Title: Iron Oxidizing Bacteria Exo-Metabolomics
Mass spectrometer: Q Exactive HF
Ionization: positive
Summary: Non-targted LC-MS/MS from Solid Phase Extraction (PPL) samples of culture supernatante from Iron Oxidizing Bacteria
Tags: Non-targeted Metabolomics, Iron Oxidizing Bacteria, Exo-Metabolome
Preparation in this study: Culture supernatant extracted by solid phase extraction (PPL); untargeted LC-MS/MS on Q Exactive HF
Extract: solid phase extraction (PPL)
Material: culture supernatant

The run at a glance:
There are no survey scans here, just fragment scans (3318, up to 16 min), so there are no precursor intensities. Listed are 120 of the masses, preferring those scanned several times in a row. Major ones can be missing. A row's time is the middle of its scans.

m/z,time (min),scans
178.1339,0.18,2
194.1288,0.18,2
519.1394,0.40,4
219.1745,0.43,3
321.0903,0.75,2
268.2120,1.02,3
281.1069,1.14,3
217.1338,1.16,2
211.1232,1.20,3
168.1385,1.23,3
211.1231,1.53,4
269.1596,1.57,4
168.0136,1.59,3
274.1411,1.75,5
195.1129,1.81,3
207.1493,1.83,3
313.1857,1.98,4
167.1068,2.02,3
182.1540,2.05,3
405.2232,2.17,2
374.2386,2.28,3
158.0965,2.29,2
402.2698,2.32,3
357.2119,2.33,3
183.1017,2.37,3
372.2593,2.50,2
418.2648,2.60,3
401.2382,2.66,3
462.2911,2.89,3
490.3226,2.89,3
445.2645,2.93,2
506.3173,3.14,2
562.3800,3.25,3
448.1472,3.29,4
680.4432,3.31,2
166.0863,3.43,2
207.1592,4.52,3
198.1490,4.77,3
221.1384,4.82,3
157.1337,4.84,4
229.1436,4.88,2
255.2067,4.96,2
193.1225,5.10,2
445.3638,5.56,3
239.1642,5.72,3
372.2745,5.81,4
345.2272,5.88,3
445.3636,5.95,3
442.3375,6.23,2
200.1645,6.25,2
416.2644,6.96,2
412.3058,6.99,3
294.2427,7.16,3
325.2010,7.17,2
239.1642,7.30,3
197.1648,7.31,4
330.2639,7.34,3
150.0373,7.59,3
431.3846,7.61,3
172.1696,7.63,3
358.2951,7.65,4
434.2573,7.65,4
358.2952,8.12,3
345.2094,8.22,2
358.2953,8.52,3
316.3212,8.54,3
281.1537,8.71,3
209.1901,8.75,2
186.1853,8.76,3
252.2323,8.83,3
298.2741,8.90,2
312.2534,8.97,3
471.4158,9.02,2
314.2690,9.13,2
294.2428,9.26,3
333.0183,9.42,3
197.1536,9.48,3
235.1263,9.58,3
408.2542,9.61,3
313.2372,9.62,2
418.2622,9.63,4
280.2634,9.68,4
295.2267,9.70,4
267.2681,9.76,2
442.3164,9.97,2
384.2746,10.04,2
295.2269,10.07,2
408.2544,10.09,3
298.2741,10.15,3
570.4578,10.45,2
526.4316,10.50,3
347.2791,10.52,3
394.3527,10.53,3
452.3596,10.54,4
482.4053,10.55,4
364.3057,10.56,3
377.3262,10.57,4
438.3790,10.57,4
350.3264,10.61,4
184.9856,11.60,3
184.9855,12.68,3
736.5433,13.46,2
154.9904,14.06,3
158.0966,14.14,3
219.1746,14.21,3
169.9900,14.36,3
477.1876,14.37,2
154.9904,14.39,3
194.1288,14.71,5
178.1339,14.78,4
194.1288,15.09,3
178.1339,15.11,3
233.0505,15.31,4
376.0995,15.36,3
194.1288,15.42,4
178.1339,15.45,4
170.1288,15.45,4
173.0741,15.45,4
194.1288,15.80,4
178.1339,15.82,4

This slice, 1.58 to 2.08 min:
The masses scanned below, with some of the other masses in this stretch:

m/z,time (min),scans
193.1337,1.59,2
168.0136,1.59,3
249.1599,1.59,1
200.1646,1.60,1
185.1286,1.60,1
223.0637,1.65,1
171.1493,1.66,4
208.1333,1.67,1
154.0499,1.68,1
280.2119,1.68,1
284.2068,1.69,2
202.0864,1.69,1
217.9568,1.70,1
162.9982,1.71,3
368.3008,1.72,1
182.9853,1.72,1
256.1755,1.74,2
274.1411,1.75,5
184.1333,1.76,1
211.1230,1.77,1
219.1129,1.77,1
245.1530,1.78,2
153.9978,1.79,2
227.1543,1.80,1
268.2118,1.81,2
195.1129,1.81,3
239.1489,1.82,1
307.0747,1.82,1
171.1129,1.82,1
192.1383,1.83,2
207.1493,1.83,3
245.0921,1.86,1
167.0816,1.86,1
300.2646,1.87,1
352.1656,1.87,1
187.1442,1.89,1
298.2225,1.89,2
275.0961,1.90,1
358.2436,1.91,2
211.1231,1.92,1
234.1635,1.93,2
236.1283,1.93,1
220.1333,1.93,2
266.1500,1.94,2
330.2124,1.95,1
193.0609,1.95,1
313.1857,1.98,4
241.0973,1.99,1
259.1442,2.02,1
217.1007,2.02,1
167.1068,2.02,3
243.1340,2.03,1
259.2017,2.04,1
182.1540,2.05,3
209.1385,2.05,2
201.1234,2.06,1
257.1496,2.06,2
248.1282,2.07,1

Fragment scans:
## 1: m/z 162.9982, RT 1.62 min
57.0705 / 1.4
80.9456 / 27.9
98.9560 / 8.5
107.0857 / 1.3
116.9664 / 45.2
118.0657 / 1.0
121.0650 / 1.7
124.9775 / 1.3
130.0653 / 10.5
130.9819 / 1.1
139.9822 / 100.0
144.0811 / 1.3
Likely inorganic or metal-containing ion. (p = 0.80)

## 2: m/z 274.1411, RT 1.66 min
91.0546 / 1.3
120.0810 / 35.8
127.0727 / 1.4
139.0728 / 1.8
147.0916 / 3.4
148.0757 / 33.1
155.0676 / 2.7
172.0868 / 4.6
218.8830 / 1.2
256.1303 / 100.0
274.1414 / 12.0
Mass differences fit H2O to 256.1303. Low-mass fragments fit 148.0757 C9H10NO+, 120.0810 C8H10N+. Possible markers: 120.0810 (phenylalanine immonium). Formula: undetermined. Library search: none.

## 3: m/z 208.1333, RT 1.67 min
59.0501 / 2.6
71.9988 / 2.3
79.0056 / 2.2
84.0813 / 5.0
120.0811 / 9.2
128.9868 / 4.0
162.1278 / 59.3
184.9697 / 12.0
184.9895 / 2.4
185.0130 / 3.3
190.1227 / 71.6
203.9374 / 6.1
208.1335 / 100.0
The ion is C12H18NO2+. (p = 1.00).
Peaks:
- 208.1335 = precursor
- 190.1227 = C12H16NO+ (H2O lost)
- 162.1278 = C11H16N+ (CH2O2 lost)
- 120.0811 = C8H10N+ (C4H8O2 lost)
- 84.0813 = C5H10N+ (C7H8O2 lost)

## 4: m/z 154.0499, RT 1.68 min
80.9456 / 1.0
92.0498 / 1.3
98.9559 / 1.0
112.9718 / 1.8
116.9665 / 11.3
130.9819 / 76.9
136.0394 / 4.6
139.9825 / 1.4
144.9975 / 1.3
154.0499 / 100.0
Best ion formula, uncertain: C7H8NO3+. This spectrum alone may not be enough to confirm it.

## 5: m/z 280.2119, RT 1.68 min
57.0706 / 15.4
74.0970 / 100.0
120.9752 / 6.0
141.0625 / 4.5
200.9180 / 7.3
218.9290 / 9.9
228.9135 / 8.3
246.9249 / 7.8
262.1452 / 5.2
Low-mass fragments fit 74.0970 C4H12N+. Formula candidates: C13H30NO5+ 0.27. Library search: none.

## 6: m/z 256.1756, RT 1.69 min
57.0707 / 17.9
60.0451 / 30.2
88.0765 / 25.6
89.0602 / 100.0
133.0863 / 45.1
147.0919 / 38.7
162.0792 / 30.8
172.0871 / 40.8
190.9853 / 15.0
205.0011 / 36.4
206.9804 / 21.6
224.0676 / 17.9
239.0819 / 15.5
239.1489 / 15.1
Best ion formula, uncertain: C10H26NO6+.

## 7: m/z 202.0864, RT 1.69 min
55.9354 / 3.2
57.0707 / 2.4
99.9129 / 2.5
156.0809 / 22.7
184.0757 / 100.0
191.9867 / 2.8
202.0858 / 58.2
Ion C12H12NO2+; neutral C12H11NO2, RDBE 8; structure open.
Peaks:
- 202.0858 = precursor
- 184.0757 = C12H10NO+ (H2O lost)
- 156.0809 = C11H10N+ (CH2O2 lost)

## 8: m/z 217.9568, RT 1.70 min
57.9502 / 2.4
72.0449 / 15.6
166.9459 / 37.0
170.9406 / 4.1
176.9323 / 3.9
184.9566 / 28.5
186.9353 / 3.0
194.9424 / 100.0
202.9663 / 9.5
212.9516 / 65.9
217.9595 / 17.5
Likely inorganic or metal-containing ion. (p = 0.80)

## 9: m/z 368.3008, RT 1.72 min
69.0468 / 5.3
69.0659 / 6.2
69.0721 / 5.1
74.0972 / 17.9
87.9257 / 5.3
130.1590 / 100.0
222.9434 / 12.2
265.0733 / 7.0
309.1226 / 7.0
Low-mass fragments fit 130.1590 C8H20N+, 74.0972 C4H12N+. Formula: undetermined. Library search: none.

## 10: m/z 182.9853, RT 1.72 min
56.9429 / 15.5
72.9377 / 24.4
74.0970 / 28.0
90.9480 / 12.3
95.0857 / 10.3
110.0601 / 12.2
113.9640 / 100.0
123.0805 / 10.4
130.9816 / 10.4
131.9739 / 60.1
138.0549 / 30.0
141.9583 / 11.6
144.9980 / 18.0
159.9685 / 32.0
Likely inorganic or metal-containing ion. This scan alone may not settle the call. (p = 0.78)

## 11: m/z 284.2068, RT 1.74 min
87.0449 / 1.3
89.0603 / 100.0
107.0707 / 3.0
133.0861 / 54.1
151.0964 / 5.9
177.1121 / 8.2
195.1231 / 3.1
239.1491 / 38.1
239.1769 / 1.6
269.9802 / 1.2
[M+NH4]+ of C12H26O6; best candidate, uncertain: 3,6,9,12,15-Pentaoxaheptadecan-1-ol, CCOCCOCCOCCOCCOCCO. (p = 0.55).
Peaks:
- 239.1491 = C10H23O6+ (C2H7N lost)
- 151.0964 = C6H15O4+ (C6H15NO2 lost)
- 133.0861 = C6H13O3+
- 89.0603 = C4H9O2+
Ranked candidates for C12H26O6 [M+NH4]+:
- 3,6,9,12,15-Pentaoxaheptadecan-1-ol, CCOCCOCCOCCOCCOCCO 0.55
- not listed 0.45

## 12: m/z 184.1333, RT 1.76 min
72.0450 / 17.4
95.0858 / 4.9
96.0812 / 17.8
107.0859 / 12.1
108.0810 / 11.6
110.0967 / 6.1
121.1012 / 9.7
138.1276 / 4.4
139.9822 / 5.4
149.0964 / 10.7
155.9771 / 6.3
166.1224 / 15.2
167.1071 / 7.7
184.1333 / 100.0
The ion is C10H18NO2+. (p = 0.99).
Peaks:
- 184.1333 = precursor
- 167.1071 = C10H15O2+ (NH3 lost)
- 166.1224 = C10H16NO+ (H2O lost)
- 149.0964 = C10H13O+ (H2O + NH3 lost)
- 138.1276 = C9H16N+ (CH2O2 lost)
- 121.1012 = C9H13+ (CH5NO2 lost)
- 110.0967 = C7H12N+ (C3H6O2 lost)
- 108.0810 = C7H10N+ (C3H8O2 lost)
- 107.0859 = C8H11+ (C2H7NO2 lost)
- 96.0812 = C6H10N+ (C4H8O2 lost)
- 95.0858 = C7H11+ (C3H7NO2 lost)
- 72.0450 = C3H6NO+ (C7H12O lost)

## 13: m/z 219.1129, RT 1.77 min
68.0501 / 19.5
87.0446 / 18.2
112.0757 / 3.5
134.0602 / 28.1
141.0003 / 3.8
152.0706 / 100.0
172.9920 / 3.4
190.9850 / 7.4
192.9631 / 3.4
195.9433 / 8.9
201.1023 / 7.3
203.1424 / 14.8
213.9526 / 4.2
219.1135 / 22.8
Likely formula C12H14N2O2 ([M+H]+, ion C12H15N2O2+). (p = 0.91).
Peaks:
- 219.1135 = precursor
- 201.1023 = C12H13N2O+ (H2O lost)
- 152.0706 = C8H10NO2+ (C4H5N lost)
- 134.0602 = C8H8NO+ (C4H7NO lost)
- 87.0446 = C4H7O2+ (C8H8N2 lost)
- 68.0501 = C4H6N+ (C8H9NO2 lost)
Ranked candidates for C12H14N2O2 [M+H]+:
- Cc1ncc(CO)c(Cn2cccc2)c1O 0.17
- not listed 0.83

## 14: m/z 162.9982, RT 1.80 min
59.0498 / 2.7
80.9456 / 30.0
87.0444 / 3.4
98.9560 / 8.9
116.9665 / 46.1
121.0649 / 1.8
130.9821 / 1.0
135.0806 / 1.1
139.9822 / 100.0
Likely inorganic or metal-containing ion. (p = 0.80)

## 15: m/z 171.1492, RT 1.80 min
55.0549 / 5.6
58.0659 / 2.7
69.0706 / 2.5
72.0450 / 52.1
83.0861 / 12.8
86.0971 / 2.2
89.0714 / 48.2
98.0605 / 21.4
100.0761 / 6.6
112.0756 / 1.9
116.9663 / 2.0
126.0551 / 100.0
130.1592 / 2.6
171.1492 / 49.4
Likely formula C9H18N2O ([M+H]+, ion C9H19N2O+). (p = 0.91).
Peaks:
- 171.1492 = precursor
- 100.0761 = C5H10NO+ (C4H9N lost)
- 98.0605 = C5H8NO+ (C4H11N lost)
- 89.0714 = C3H9N2O+ (C6H10 lost)
- 83.0861 = C6H11+ (C3H8N2O lost)
- 72.0450 = C3H6NO+ (C6H13N lost)
- 55.0549 = C4H7+ (C5H12N2O lost)
Ranked candidates for C9H18N2O [M+H]+:
- 3-Cyclohexyl-1,1-dimethylurea, CN(C)C(=O)NC1CCCCC1 0.15
- not listed 0.85

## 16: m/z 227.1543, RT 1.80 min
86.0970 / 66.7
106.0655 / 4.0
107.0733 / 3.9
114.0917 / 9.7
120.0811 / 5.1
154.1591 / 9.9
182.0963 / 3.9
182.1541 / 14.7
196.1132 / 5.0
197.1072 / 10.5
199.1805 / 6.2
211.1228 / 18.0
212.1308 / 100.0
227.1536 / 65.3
Likely formula C15H18N2 ([M+H]+, ion C15H19N2+). (p = 0.97).
Peaks:
- 227.1536 = precursor
- 212.1308 = C14H16N2+•
- 211.1228 = C14H15N2+ (CH4 lost)
- 197.1072 = C13H13N2+ (C2H6 lost)
- 196.1132 = C14H14N+ (CH5N lost)
- 120.0811 = C8H10N+ (C7H9N lost)
- 106.0655 = C7H8N+ (C8H11N lost)
- 86.0970 = C5H12N+ (C10H7N lost)
Ranked candidates for C15H18N2 [M+H]+:
- N-methyl-4-[[4-(methylamino)phenyl]methyl]aniline, CNc1ccc(Cc2ccc(NC)cc2)cc1 0.39
- not listed 0.61

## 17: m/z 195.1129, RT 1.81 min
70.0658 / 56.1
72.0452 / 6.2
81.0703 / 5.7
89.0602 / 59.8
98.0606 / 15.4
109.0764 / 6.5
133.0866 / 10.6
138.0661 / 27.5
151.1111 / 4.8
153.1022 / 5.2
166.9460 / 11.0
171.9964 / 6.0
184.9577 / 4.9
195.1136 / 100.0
[M+H]+ of C10H14N2O2; a weak lead is O=C1C2CCCN2C(=O)C2CCCN12 or something close to it. (p = 0.57).
Peaks:
- 195.1136 = precursor
- 153.1022 = C8H13N2O+ (C2H2O lost)
- 109.0764 = C6H9N2+ (C4H6O2 lost)
- 98.0606 = C5H8NO+ (C5H7NO lost)
- 81.0703 = C6H9+ (C4H6N2O2 lost)
- 72.0452 = C3H6NO+ (C7H9NO lost)
- 70.0658 = C4H8N+ (C6H7NO2 lost)

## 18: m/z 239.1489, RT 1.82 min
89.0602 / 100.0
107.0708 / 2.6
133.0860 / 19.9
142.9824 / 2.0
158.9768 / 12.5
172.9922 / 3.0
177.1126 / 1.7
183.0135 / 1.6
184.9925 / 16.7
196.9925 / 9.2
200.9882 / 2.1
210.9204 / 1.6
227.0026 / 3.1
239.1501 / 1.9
[M+H]+ of C10H22O6; best candidate, uncertain: pentaethylene glycol, OCCOCCOCCOCCOCCO. (p = 0.57).
Peaks:
- 239.1501 = precursor
- 133.0860 = C6H13O3+ (C4H10O3 lost)
- 89.0602 = C4H9O2+ (C6H14O4 lost)
Ranked candidates for C10H22O6 [M+H]+:
- pentaethylene glycol, OCCOCCOCCOCCOCCO 0.57
- 2-[2-[1-[2-(2-hydroxyethoxy)ethoxy]ethoxy]ethoxy]ethanol, CC(OCCOCCO)OCCOCCO 0.03
- not listed 0.40

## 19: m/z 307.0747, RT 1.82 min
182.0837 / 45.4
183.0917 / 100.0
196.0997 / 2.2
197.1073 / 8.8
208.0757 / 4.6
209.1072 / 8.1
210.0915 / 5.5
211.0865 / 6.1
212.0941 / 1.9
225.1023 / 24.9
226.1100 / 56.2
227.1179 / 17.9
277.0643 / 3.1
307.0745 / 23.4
Likely formula C14H14N2O4S ([M+H]+, ion C14H15N2O4S+). (p = 0.84).
Peaks:
- 307.0745 = precursor
- 227.1179 = C14H15N2O+ (SO3 lost)
- 226.1100 = C14H14N2O+•
- 225.1023 = C14H13N2O+ (H2O3S lost)
- 211.0865 = C13H11N2O+ (CH4O3S lost)
- 210.0915 = C14H12NO+ (H3NO3S lost)
- 209.1072 = C14H13N2+ (H2O4S lost)
- 208.0757 = C14H10NO+
- 197.1073 = C13H13N2+ (CH2O4S lost)
- 183.0917 = C12H11N2+ (C2H4O4S lost)
- 182.0837 = C12H10N2+•

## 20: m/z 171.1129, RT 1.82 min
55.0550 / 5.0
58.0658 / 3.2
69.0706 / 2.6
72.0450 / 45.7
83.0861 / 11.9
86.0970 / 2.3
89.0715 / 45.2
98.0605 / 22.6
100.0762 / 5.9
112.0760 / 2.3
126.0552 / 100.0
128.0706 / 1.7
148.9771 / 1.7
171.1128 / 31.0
Likely formula C8H14N2O2 ([M+H]+, ion C8H15N2O2+). (p = 0.85).
Peaks:
- 171.1128 = precursor
- 126.0552 = C6H8NO2+ (C2H7N lost)
- 100.0762 = C5H10NO+ (C3H5NO lost)
- 98.0605 = C5H8NO+ (C3H7NO lost)
- 89.0715 = C3H9N2O+ (C5H6O lost)
- 83.0861 = C6H11+ (C2H4N2O2 lost)
- 72.0450 = C3H6NO+ (C5H9NO lost)
- 55.0550 = C4H7+ (C4H8N2O2 lost)

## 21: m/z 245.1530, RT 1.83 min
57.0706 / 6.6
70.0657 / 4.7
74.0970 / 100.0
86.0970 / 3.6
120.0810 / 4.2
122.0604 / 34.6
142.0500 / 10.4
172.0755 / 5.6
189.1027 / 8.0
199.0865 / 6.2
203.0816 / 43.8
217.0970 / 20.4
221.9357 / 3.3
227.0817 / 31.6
Low-mass fragments fit 74.0970 C4H12N+, 57.0706 C4H9+. Formula: undetermined. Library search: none.

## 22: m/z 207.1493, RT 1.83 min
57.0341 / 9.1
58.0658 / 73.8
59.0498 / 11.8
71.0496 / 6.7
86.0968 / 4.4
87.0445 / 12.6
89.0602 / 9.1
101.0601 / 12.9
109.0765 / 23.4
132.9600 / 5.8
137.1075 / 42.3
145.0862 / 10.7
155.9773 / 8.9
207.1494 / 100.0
Likely formula C12H18N2O ([M+H]+, ion C12H19N2O+). (p = 0.70).
Peaks:
- 207.1494 = precursor
- 137.1075 = C8H13N2+ (C4H6O lost)
- 109.0765 = C6H9N2+ (C6H10O lost)
- 86.0968 = C5H12N+ (C7H7NO lost)
- 71.0496 = C4H7O+ (C8H12N2 lost)
- 59.0498 = C3H7O+ (C9H12N2 lost)
- 58.0658 = C3H8N+ (C9H11NO lost)
- 57.0341 = C3H5O+ (C9H14N2 lost)

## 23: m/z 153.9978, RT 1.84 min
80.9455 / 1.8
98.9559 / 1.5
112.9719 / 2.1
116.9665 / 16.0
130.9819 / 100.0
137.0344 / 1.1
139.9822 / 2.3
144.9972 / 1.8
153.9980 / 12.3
Likely inorganic or metal-containing ion. (p = 0.80)

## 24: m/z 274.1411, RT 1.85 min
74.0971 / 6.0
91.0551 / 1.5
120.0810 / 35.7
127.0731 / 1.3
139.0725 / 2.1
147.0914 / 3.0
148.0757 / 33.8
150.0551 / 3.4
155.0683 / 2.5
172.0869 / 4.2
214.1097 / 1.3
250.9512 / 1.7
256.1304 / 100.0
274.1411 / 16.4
Mass differences fit H2O to 256.1304. Low-mass fragments fit 148.0757 C9H10NO+, 120.0810 C8H10N+, 74.0971 C4H12N+. Possible markers: 120.0810 (phenylalanine immonium). Formula: undetermined. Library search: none.

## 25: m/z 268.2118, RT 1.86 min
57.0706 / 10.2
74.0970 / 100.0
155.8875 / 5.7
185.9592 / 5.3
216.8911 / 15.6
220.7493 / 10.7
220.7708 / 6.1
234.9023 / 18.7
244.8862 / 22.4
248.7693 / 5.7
Best ion formula, uncertain: C12H30NO5+. Another ion of the same compound would help confirm this. (p = 0.81).
Peaks:
- 74.0970 = C4H12N+ (C8H18O5 lost)
- 57.0706 = C4H9+

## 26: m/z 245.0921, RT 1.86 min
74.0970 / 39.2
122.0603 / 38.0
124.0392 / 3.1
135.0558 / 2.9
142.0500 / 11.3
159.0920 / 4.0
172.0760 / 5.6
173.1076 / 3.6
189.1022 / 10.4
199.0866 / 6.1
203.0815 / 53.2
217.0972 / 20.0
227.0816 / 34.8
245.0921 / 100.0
Likely formula C13H12N2O3 ([M+H]+, ion C13H13N2O3+). (p = 0.83).
Peaks:
- 245.0921 = precursor
- 227.0816 = C13H11N2O2+ (H2O lost)
- 217.0972 = C12H13N2O2+ (CO lost)
- 203.0815 = C11H11N2O2+ (C2H2O lost)
- 199.0866 = C12H11N2O+ (CH2O2 lost)
- 189.1022 = C11H13N2O+ (C2O2 lost)
- 173.1076 = C11H13N2+ (C2O3 lost)
- 172.0760 = C11H10NO+ (C2H3NO2 lost)
- 159.0920 = C10H11N2+ (C3H2O3 lost)
- 142.0500 = C6H8NO3+ (C7H5N lost)
- 135.0558 = C7H7N2O+ (C6H6O2 lost)
- 124.0392 = C6H6NO2+ (C7H7NO lost)
- 122.0603 = C7H8NO+ (C6H5NO2 lost)

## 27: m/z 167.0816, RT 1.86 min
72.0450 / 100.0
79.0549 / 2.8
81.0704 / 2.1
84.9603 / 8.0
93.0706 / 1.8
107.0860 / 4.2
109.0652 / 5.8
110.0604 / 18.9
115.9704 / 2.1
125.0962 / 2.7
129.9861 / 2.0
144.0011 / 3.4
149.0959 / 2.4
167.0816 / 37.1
Likely formula C8H10N2O2 ([M+H]+, ion C8H11N2O2+). (p = 0.92).
Peaks:
- 167.0816 = precursor
- 110.0604 = C6H8NO+ (C2H3NO lost)
- 109.0652 = C7H9O+ (CH2N2O lost)
- 72.0450 = C3H6NO+ (C5H5NO lost)
Ranked candidates for C8H10N2O2 [M+H]+:
- pyridin-3-yl N,N-dimethylcarbamate, CN(C)C(=O)Oc1cccnc1 0.10
- not listed 0.90

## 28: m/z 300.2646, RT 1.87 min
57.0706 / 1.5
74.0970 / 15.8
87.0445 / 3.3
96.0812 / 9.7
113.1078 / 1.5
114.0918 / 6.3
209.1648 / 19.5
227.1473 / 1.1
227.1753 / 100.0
Best ion formula, uncertain: C16H34N3O2+. (p = 0.67).
Peaks:
- 227.1753 = C12H23N2O2+ (C4H11N lost)
- 114.0918 = C6H12NO+ (C10H22N2O lost)
- 96.0812 = C6H10N+
- 74.0970 = C4H12N+

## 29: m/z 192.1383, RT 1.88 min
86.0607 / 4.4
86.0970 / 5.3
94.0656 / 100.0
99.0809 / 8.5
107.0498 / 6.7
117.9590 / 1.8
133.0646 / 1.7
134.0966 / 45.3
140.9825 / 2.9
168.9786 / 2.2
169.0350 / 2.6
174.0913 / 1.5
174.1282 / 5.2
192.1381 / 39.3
Likely formula C12H17NO ([M+H]+, ion C12H18NO+). This scan alone may not settle the call. (p = 0.77).
Peaks:
- 192.1381 = precursor
- 174.1282 = C12H16N+ (H2O lost)
- 134.0966 = C9H12N+ (C3H6O lost)
- 107.0498 = C7H7O+ (C5H11N lost)
- 99.0809 = C6H11O+ (C6H7N lost)
- 94.0656 = C6H8N+ (C6H10O lost)
- 86.0970 = C5H12N+ (C7H6O lost)
- 86.0607 = C4H8NO+ (C8H10 lost)

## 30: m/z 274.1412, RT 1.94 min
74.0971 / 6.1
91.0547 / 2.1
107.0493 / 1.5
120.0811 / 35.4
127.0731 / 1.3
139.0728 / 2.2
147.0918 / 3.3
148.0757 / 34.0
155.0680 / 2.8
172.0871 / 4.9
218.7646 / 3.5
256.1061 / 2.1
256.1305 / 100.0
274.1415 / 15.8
Mass differences fit H2O to 256.1305. Low-mass fragments fit 148.0757 C9H10NO+, 120.0811 C8H10N+, 74.0971 C4H12N+. Possible markers: 120.0811 (phenylalanine immonium). Formula: undetermined. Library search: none.

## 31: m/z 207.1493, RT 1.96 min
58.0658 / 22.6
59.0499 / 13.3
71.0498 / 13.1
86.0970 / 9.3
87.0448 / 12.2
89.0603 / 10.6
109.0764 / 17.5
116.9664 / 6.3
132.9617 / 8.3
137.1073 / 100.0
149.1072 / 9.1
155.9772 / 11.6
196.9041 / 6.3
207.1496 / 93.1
Best ion formula, uncertain: C12H19N2O+. (p = 0.84).
Peaks:
- 207.1496 = precursor
- 149.1072 = C9H13N2+ (C3H6O lost)
- 137.1073 = C8H13N2+ (C4H6O lost)
- 109.0764 = C6H9N2+ (C6H10O lost)
- 86.0970 = C5H12N+ (C7H7NO lost)
- 71.0498 = C4H7O+ (C8H12N2 lost)
- 59.0499 = C3H7O+ (C9H12N2 lost)
- 58.0658 = C3H8N+ (C9H11NO lost)

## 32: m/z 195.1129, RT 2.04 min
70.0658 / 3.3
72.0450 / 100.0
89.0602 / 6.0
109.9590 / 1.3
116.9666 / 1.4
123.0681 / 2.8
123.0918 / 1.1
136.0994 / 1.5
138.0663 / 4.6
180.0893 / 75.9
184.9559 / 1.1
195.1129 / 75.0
The ion is C10H15N2O2+. (p = 1.00).
Peaks:
- 195.1129 = precursor
- 180.0893 = C9H12N2O2+•
- 72.0450 = C3H6NO+ (C7H9NO lost)

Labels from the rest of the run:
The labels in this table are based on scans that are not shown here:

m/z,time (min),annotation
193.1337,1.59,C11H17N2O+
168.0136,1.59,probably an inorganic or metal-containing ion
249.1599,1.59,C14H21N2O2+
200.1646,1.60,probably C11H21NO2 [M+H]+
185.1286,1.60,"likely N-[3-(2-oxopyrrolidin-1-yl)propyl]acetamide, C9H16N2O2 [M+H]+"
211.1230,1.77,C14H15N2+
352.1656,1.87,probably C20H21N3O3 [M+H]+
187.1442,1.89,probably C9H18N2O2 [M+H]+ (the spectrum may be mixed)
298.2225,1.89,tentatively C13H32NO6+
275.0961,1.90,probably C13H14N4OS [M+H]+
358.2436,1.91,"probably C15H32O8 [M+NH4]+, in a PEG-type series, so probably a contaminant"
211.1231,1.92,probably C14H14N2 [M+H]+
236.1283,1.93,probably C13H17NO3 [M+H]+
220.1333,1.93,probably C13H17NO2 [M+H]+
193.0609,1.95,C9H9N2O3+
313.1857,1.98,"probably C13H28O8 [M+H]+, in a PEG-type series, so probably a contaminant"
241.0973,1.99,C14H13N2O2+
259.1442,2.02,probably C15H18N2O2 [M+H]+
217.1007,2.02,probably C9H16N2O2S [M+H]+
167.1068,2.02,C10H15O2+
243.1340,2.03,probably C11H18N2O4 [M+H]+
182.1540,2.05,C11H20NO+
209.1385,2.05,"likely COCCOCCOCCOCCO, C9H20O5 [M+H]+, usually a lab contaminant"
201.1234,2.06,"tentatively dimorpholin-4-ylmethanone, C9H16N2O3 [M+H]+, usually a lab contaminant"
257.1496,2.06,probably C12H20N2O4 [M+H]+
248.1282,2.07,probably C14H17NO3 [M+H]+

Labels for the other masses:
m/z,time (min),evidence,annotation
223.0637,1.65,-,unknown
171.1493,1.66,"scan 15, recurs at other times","probably C9H18N2O [M+H]+ (perhaps background, or a peak's tail)"
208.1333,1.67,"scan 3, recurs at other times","C12H18NO2+ (perhaps background, or a peak's tail)"
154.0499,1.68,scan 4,tentatively C7H8NO3+
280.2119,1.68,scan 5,unknown
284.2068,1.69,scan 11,"tentatively 3,6,9,12,15-Pentaoxaheptadecan-1-ol, C12H26O6 [M+NH4]+, usually a lab contaminant"
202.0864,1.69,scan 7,C12H12NO2+
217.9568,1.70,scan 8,probably an inorganic or metal-containing ion
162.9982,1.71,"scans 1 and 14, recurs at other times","probably an inorganic or metal-containing ion (perhaps background, or a peak's tail)"
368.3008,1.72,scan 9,unknown
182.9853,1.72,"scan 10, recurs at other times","probably an inorganic or metal-containing ion (perhaps background, or a peak's tail)"
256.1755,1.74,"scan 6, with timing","probably [M+NH4]+ of the molecule that gives 239.1489 (tentatively pentaethylene glycol), usually a lab contaminant"
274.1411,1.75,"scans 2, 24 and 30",unknown
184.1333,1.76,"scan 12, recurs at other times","C10H18NO2+ (perhaps background, or a peak's tail)"
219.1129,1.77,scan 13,probably C12H14N2O2 [M+H]+
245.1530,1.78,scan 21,unknown
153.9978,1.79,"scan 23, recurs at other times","probably an inorganic or metal-containing ion (perhaps background, or a peak's tail)"
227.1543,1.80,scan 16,probably C15H18N2 [M+H]+
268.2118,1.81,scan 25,tentatively C12H30NO5+
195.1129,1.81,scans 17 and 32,"tentatively O=C1C2CCCN2C(=O)C2CCCN12 or an isomer, C10H14N2O2 [M+H]+"
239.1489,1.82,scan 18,"tentatively pentaethylene glycol, C10H22O6 [M+H]+, usually a lab contaminant"
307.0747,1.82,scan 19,probably C14H14N2O4S [M+H]+
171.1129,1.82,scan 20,probably C8H14N2O2 [M+H]+
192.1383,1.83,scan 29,probably C12H17NO [M+H]+
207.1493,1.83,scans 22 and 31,probably C12H18N2O [M+H]+
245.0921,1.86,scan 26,probably C13H12N2O3 [M+H]+
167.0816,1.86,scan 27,probably C8H10N2O2 [M+H]+
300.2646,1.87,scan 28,tentatively C16H34N3O2+
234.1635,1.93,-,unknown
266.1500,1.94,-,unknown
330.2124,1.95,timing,"probably [M+NH4]+ of the molecule that gives 313.1857 (C13H28O8), in a PEG-type series, so probably a contaminant"
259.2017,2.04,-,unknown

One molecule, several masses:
- At 1.82 min, 2 masses probably come from one molecule, tentatively pentaethylene glycol (C10H22O6), usually a lab contaminant: 239.1489 [M+H]+ and 256.1755 [M+NH4]+.
- At 1.98 min, 2 masses probably come from one molecule, C13H28O8, in a PEG-type series, so probably a contaminant: 313.1857 [M+H]+ and 330.2124 [M+NH4]+.